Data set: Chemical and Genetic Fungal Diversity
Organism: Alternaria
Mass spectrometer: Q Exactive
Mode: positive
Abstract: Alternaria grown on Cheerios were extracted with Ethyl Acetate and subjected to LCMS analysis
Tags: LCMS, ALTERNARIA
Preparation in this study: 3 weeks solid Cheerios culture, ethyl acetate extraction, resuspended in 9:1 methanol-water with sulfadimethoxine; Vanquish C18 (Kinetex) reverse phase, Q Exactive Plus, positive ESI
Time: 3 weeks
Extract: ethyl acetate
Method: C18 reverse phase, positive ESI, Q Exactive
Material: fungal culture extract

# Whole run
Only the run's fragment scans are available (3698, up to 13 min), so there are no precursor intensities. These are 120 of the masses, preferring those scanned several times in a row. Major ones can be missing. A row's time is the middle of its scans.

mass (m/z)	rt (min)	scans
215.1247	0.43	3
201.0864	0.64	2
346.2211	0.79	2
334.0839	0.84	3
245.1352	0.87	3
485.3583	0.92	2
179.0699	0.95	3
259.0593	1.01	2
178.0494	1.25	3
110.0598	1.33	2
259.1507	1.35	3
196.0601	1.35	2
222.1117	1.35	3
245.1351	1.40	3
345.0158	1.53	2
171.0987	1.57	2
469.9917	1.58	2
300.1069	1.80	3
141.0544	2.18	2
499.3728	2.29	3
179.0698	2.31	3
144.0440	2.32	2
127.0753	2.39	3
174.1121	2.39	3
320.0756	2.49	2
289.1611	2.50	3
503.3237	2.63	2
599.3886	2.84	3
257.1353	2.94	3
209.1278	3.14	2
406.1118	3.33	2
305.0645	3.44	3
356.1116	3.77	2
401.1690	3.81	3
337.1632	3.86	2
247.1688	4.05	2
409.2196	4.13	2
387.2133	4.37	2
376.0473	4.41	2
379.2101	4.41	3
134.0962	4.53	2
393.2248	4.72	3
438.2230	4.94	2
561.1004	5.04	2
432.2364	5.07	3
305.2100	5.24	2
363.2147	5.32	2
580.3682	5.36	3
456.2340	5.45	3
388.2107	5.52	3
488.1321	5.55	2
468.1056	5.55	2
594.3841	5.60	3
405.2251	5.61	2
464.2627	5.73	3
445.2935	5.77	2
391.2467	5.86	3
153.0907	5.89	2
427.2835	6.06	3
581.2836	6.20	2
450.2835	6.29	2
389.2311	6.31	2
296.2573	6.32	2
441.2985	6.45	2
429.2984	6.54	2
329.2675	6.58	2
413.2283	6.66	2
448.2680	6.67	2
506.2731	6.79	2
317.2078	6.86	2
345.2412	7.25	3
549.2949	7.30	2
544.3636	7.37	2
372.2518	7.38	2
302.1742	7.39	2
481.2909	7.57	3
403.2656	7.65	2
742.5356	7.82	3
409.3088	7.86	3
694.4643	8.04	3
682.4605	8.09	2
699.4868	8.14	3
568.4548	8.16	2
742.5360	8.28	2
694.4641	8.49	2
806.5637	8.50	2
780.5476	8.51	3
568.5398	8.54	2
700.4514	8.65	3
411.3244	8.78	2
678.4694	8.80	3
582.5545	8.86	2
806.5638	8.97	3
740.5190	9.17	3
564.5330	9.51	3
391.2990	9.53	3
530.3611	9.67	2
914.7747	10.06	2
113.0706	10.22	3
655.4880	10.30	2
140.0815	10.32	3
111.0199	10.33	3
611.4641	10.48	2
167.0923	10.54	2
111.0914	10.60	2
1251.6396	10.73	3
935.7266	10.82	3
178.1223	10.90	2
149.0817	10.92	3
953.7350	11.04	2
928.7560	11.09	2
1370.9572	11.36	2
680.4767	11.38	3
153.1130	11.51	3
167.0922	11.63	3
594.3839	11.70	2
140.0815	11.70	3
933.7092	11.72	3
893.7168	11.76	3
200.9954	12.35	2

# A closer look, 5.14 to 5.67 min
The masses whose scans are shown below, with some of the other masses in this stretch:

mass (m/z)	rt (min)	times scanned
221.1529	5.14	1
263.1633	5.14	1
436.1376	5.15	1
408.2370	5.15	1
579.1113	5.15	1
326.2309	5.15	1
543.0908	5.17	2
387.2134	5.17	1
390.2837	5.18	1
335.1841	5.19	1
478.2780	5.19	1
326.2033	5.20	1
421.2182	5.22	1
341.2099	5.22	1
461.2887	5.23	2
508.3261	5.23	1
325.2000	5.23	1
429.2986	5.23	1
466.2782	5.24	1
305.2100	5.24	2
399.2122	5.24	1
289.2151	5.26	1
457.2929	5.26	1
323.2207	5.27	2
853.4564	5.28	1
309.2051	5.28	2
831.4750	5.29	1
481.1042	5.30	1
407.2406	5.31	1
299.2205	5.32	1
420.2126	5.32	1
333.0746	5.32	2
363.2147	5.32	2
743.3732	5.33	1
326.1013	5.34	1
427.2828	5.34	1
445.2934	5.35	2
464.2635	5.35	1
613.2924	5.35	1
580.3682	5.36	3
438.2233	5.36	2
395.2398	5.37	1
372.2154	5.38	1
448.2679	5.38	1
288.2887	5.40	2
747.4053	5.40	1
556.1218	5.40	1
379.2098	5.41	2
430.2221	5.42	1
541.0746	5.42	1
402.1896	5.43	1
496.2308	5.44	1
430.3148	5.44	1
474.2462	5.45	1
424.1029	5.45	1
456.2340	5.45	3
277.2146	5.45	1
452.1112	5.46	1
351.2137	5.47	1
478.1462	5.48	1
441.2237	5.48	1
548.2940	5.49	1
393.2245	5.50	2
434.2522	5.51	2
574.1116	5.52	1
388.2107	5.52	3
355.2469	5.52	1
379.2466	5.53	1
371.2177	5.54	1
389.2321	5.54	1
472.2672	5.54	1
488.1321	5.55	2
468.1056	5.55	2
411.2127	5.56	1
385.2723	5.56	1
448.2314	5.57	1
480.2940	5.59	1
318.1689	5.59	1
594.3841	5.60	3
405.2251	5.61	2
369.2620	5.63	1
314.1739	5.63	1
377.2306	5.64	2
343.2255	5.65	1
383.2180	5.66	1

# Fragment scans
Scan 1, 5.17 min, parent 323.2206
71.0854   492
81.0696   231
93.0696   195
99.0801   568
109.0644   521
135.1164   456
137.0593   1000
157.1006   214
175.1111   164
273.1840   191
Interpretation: Fragments: 137.0593 C8H9O2+, 135.1164 C10H15+, 109.0644 C7H9O+, 99.0801 C6H11O+, 81.0696 C6H9+, 71.0854 C5H11+. The ion is C19H31O4+. (p = 0.99)

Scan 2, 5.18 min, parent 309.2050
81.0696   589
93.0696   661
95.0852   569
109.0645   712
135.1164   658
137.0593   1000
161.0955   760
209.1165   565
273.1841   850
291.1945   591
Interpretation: Peaks explained: 273.1841 C18H25O2+, 137.0593 C8H9O2+. The ion is C18H29O4+. (p = 0.99)

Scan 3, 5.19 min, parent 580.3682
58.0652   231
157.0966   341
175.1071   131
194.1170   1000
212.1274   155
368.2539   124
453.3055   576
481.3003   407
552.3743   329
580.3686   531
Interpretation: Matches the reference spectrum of 3-L-Valinedestruxin B. Formula C29H49N5O7, ion [M+H]+, structure CCC(C)C1NC(=O)C2CCCN2C(=O)C(CC(C)C)OC(=O)CCNC(=O)C(C)N(C)C(=O)C(C(C)C)NC1=O. Stereochemistry is not determined. Class: Organic acids and derivatives / Peptidomimetics.

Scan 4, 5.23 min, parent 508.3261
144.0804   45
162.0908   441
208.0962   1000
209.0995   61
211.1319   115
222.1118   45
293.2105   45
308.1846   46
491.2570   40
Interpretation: Ion formula probably C28H46NO7+. A better scan would help confirm this. (p = 0.72)

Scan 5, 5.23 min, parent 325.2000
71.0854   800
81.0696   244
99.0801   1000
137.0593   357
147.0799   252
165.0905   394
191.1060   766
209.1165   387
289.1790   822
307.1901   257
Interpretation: Assigned ions: 289.1790 C18H25O3+, 99.0801 C6H11O+. The ion is C18H29O5+. (p = 1.00)

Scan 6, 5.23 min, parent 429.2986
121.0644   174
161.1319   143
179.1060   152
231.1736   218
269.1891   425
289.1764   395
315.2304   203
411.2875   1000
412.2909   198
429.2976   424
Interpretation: Precursor loses H2O to 411.2875. Fragment formulas: 411.2875 C27H39O3+, 315.2304 C21H31O2+, 269.1891 C19H25O+, 231.1736 C16H23O+, 179.1060 C11H15O2+, 121.0644 C8H9O+. Ion C27H41O4+, likely [M+H]+ of C27H40O4; structure open. (p = 0.81)

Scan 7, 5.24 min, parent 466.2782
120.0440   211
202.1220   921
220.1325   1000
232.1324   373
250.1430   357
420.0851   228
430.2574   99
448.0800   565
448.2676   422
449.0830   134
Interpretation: Precursor loses H2O to 448.2676. Assigned ions: 448.2676 C25H38NO6+, 250.1430 C14H20NO3+, 232.1324 C14H18NO2+, 220.1325 C13H18NO2+, 202.1220 C13H16NO+, 120.0440 C7H6NO+. Ion formula probably C25H40NO7+. (p = 0.83)

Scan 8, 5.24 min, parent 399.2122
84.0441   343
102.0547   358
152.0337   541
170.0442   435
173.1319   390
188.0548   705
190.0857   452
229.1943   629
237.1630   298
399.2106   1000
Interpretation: Fragments with one fitting formula: 173.1319 C13H17+, 170.0442 C7H8NO4+, 102.0547 C4H8NO2+, 84.0441 C4H6NO+. Often a marker: 84.0441 (glutamate or glutamine fragment); isomers are possible.

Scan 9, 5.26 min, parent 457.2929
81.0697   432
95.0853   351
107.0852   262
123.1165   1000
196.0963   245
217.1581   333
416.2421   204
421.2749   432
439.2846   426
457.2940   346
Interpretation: Fragments: 439.2846 C28H39O4+, 123.1165 C9H15+, 95.0853 C7H11+, 81.0697 C6H9+. Ion formula probably C28H41O5+. (p = 0.80)

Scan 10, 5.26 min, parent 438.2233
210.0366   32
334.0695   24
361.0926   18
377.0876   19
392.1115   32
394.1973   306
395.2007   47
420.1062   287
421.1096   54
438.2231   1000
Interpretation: The ion is C24H33NNaO5+. A better scan would help confirm this.

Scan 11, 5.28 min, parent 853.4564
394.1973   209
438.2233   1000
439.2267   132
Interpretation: Ion formula probably C48H66N2NaO10+. This ion alone may not settle the call. (p = 0.55)

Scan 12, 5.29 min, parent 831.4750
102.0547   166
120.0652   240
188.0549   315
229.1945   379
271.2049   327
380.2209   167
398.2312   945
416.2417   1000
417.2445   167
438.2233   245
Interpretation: Ion formula probably C48H67N2O10+. This ion alone may not settle the call. (p = 0.84)

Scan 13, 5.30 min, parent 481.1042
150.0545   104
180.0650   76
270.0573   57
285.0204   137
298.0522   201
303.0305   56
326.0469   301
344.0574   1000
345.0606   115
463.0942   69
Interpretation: Ranked ion formulas (unconfirmed): C16H25N4O9S2+, score 0.16; C18H22N2NaO12+, score 0.13.

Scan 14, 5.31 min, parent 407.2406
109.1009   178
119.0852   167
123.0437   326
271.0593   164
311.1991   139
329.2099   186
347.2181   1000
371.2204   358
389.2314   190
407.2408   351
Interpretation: Precursor loses H2O to 389.2314, 2 H2O to 371.2204. Assigned product ions: 389.2314 C23H33O5+, 371.2204 C23H31O4+, 123.0437 C7H7O2+. Ion C23H35O6+, likely [M+H]+ of C23H34O6; structure open. (p = 0.82)

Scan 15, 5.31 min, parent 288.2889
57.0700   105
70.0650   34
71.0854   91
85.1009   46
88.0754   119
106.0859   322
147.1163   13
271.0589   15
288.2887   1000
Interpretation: Fragments: 71.0854 C5H11+, 57.0700 C4H9+. The ion is C17H38NO2+. (p = 1.00)

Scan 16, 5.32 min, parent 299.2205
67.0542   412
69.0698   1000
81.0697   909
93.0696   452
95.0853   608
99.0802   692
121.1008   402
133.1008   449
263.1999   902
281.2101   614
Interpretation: The ion is C17H31O4+. (p = 1.00)

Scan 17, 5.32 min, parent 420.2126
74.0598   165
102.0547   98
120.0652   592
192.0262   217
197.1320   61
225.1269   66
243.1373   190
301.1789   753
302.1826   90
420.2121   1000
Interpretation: Assigned product ions: 301.1789 C19H25O3+, 243.1373 C16H19O2+, 192.0262 C7H7NNaO4+, 120.0652 C4H10NO3+. Ion C24H31NNaO4+, likely [M+Na]+ of C24H31NO4; structure open. (p = 0.77)

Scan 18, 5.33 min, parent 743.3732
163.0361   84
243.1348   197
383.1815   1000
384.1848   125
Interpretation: Ion formula probably C42H56NaO10+. (p = 0.87) Class: Naphthopyrans.

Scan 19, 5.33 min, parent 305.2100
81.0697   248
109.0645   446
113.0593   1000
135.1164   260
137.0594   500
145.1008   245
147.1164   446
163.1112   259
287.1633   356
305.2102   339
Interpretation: Peaks explained: 163.1112 C11H15O+, 147.1164 C11H15+, 137.0594 C8H9O2+, 135.1164 C10H15+, 113.0593 C6H9O2+, 109.0645 C7H9O+. The ion is C19H29O3+. (p = 1.00)

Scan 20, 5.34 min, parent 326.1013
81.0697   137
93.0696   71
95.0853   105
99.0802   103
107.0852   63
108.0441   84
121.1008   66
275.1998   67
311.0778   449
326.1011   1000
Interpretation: Fragments: 108.0441 C6H6NO+, 107.0852 C8H11+, 93.0696 C7H9+, 81.0697 C6H9+. Ion C18H16NO5+, likely [M+H]+ of C18H15NO5; structure open. (p = 0.81)

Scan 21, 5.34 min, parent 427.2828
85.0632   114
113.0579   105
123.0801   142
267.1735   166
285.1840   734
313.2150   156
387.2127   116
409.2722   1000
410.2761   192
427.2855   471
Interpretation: Fragments: 409.2722 C27H37O3+, 313.2150 C21H29O2+, 285.1840 C19H25O2+, 267.1735 C19H23O+. The ion is C27H39O4+. (p = 1.00)

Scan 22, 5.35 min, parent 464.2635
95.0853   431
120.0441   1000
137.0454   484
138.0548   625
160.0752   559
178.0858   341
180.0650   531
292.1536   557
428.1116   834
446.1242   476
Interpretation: Ion formula probably C25H38NO7+. A better scan would help confirm this. (p = 0.73)

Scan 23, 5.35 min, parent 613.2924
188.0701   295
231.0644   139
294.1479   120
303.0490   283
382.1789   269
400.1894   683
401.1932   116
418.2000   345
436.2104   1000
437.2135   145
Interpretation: Ranked ion formulas (unconfirmed): C33H45N2O7S+, score 0.25.

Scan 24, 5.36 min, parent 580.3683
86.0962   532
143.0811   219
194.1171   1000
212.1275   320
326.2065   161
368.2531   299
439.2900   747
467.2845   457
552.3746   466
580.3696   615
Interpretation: Precursor loses CO to 552.3746. Assigned ions: 439.2900 C22H39N4O5+, 194.1171 C11H16NO2+, 86.0962 C5H12N+. [M+H]+ of C29H49N5O7; probably destruxin B2, CC(C)CC1OC(=O)CCNC(=O)C(C)N(C)C(=O)C(C(C)C)N(C)C(=O)C(C(C)C)NC(=O)C2CCCN2C1=O or a near isomer. (p = 0.78) Class: Peptidomimetics.

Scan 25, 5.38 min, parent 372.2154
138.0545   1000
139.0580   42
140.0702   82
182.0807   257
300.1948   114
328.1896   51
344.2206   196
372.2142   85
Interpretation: Assigned ions: 344.2206 C21H30NO3+, 300.1948 C19H26NO2+, 182.0807 C9H12NO3+, 138.0545 C7H8NO2+. The ion is C22H30NO4+. (p = 0.95)

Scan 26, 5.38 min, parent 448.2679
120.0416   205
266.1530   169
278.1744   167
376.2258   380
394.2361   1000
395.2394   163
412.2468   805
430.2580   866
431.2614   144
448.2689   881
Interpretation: Precursor loses H2O to 430.2580, 2 H2O to 412.2468, 3 H2O to 394.2361. Ion formula probably C25H38NO6+. A better scan would help confirm this. (p = 0.85)

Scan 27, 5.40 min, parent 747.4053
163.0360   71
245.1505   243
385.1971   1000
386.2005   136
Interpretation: Peaks explained: 385.1971 C21H30NaO5+, 245.1505 C14H22NaO2+, 163.0360 C7H8NaO3+. The ion is C42H60NaO10+. (p = 0.97) Class: Naphthopyrans.

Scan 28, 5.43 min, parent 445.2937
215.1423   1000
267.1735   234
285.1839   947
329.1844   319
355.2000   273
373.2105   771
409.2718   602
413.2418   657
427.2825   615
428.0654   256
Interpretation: Precursor loses H2O to 427.2825, 2 H2O to 409.2718. Fragment formulas: 427.2825 C27H39O4+, 285.1839 C19H25O2+, 215.1423 C15H19O+. Ion C27H41O5+, likely [M+H]+ of C27H40O5; structure open. (p = 0.81)

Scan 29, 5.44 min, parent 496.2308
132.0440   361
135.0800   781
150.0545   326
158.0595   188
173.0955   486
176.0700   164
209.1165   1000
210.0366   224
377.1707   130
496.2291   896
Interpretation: Fragments: 209.1165 C12H17O3+, 173.0955 C12H13O+, 135.0800 C9H11O+. Ion C28H34NO7+, likely [M+H]+ of C28H33NO7; structure open. (p = 0.98). Class: Benzene and substituted derivatives.
Possible structures for C28H33NO7 [M+H]+ (probability):
  CC(C)(c1ccc(OCC(O)CO)cc1)c1ccc(OCC(O)CNc2ccccc2C(=O)O)cc1 (in silico): 0.22
  not listed: 0.78

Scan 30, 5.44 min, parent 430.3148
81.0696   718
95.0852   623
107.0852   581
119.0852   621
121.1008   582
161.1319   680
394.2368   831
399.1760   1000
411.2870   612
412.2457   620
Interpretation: Ion formula probably C23H44NO6+. This ion alone may not settle the call. (p = 0.73)

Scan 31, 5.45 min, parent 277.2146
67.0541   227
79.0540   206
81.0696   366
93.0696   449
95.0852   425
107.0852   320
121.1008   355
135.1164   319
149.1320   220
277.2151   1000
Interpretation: Peaks explained: 135.1164 C10H15+, 107.0852 C8H11+, 95.0852 C7H11+, 93.0696 C7H9+, 81.0696 C6H9+, 67.0541 C5H7+. The ion is C18H29O2+. (p = 1.00)

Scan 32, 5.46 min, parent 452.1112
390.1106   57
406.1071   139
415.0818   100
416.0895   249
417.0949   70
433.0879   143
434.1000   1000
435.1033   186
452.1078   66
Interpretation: Assigned product ions: 434.1000 C27H16NO5+, 416.0895 C27H14NO4+, 406.1071 C26H16NO4+, 390.1106 C26H16NO3+. The ion is C27H18NO6+. (p = 0.96)

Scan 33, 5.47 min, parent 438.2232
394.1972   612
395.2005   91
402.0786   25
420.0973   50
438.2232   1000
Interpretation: Ion C24H33NNaO5+, likely [M+Na]+ of C24H33NO5; structure open. (p = 0.95)

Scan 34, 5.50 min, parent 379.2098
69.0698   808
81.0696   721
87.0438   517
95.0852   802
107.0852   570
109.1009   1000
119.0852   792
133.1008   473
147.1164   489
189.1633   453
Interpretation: Assigned ions: 119.0852 C9H11+, 109.1009 C8H13+, 107.0852 C8H11+, 95.0852 C7H11+, 81.0696 C6H9+, 69.0698 C5H9+. Ion C21H31O6+, likely [M+H]+ of C21H30O6; structure open. (p = 0.74)

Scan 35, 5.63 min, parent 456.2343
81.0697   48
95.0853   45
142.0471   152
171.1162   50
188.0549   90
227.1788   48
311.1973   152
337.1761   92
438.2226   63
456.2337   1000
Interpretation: Peaks explained: 311.1973 C19H28NaO2+, 142.0471 C4H9NNaO3+. Ion C24H35NNaO6+, likely [M+Na]+ of C24H35NO6; structure open. (p = 0.90)

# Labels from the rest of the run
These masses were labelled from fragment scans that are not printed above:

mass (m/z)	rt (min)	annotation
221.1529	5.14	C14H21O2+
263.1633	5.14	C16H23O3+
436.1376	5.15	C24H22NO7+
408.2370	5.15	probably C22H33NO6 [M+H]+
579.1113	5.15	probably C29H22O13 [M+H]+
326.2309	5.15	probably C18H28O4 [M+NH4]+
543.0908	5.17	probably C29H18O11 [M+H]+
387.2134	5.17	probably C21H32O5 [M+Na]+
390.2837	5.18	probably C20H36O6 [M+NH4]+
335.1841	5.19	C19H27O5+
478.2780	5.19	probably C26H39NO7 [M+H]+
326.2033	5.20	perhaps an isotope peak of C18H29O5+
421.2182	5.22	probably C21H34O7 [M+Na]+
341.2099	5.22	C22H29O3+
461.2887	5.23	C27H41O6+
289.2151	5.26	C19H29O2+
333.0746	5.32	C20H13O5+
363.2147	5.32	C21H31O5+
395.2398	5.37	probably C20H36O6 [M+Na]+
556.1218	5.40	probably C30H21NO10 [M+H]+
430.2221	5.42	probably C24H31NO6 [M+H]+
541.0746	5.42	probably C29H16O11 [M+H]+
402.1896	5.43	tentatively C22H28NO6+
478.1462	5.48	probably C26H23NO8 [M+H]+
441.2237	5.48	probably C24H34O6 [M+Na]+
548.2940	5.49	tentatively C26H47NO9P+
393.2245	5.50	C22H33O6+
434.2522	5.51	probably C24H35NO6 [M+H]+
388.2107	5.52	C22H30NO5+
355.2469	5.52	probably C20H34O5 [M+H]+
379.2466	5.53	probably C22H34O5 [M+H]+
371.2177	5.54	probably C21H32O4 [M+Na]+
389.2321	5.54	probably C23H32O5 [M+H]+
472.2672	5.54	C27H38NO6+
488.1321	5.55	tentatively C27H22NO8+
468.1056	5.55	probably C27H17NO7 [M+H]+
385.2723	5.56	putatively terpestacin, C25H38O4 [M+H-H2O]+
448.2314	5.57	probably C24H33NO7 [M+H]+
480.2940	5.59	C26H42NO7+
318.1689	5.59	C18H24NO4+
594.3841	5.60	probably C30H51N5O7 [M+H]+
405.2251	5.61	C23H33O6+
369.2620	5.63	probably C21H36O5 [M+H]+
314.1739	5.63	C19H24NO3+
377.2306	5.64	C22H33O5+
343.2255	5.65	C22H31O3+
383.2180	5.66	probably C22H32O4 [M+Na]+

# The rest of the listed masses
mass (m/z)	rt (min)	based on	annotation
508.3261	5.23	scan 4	tentatively C28H46NO7+
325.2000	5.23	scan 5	C18H29O5+
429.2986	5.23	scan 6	probably C27H40O4 [M+H]+
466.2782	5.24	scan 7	tentatively C25H40NO7+
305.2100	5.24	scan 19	C19H29O3+
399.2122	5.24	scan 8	unknown
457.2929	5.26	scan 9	tentatively C28H41O5+
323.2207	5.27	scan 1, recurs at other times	C19H31O4+ (perhaps background, or a peak's tail)
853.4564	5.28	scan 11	tentatively C48H66N2NaO10+
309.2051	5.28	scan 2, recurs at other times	C18H29O4+ (perhaps background, or a peak's tail)
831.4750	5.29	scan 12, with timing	probably [2M+H]+ of the molecule that gives 438.2233 (C24H33NO5)
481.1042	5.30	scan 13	unknown
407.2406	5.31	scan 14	probably C23H34O6 [M+H]+
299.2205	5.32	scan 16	C17H31O4+
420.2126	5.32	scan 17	probably C24H31NO4 [M+Na]+
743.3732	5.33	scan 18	tentatively C42H56NaO10+
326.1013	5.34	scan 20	probably C18H15NO5 [M+H]+
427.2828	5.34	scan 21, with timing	probably [M+H-H2O]+ of the molecule that gives 445.2934 (C27H40O5)
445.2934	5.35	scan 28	probably C27H40O5 [M+H]+
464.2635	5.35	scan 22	tentatively C25H38NO7+
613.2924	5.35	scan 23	unknown
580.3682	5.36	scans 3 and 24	putatively 3-L-Valinedestruxin B or an isomer, C29H49N5O7 [M+H]+
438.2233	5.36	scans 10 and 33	probably C24H33NO5 [M+Na]+
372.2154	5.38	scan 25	C22H30NO4+
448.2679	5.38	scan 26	tentatively C25H38NO6+
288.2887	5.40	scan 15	C17H38NO2+
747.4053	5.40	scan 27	C42H60NaO10+
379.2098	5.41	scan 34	probably C21H30O6 [M+H]+
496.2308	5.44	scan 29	probably C28H33NO7 [M+H]+
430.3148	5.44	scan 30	tentatively C23H44NO6+
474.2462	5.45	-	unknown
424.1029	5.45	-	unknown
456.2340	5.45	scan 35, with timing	probably [M+Na]+ of the molecule that gives 434.2522 (C24H35NO6)
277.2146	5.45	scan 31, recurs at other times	C18H29O2+ (perhaps background, or a peak's tail)
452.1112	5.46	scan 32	C27H18NO6+
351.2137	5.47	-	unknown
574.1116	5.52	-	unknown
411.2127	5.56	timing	probably [M+Na]+ of the molecule that gives 389.2321 (C23H32O5)

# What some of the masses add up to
- At 5.35 min, 2 masses probably come from one molecule, C27H40O5: 445.2934 [M+H]+ and 427.2828 [M+H-H2O]+.
- At 5.36 min, 2 masses probably come from one molecule, C24H33NO5: 438.2233 [M+Na]+ and 831.4750 [2M+H]+.
- At 5.51 min, 2 masses probably come from one molecule, C24H35NO6: 434.2522 [M+H]+ and 456.2340 [M+Na]+.
- At 5.54 min, 2 masses probably come from one molecule, C23H32O5: 389.2321 [M+H]+ and 411.2127 [M+Na]+.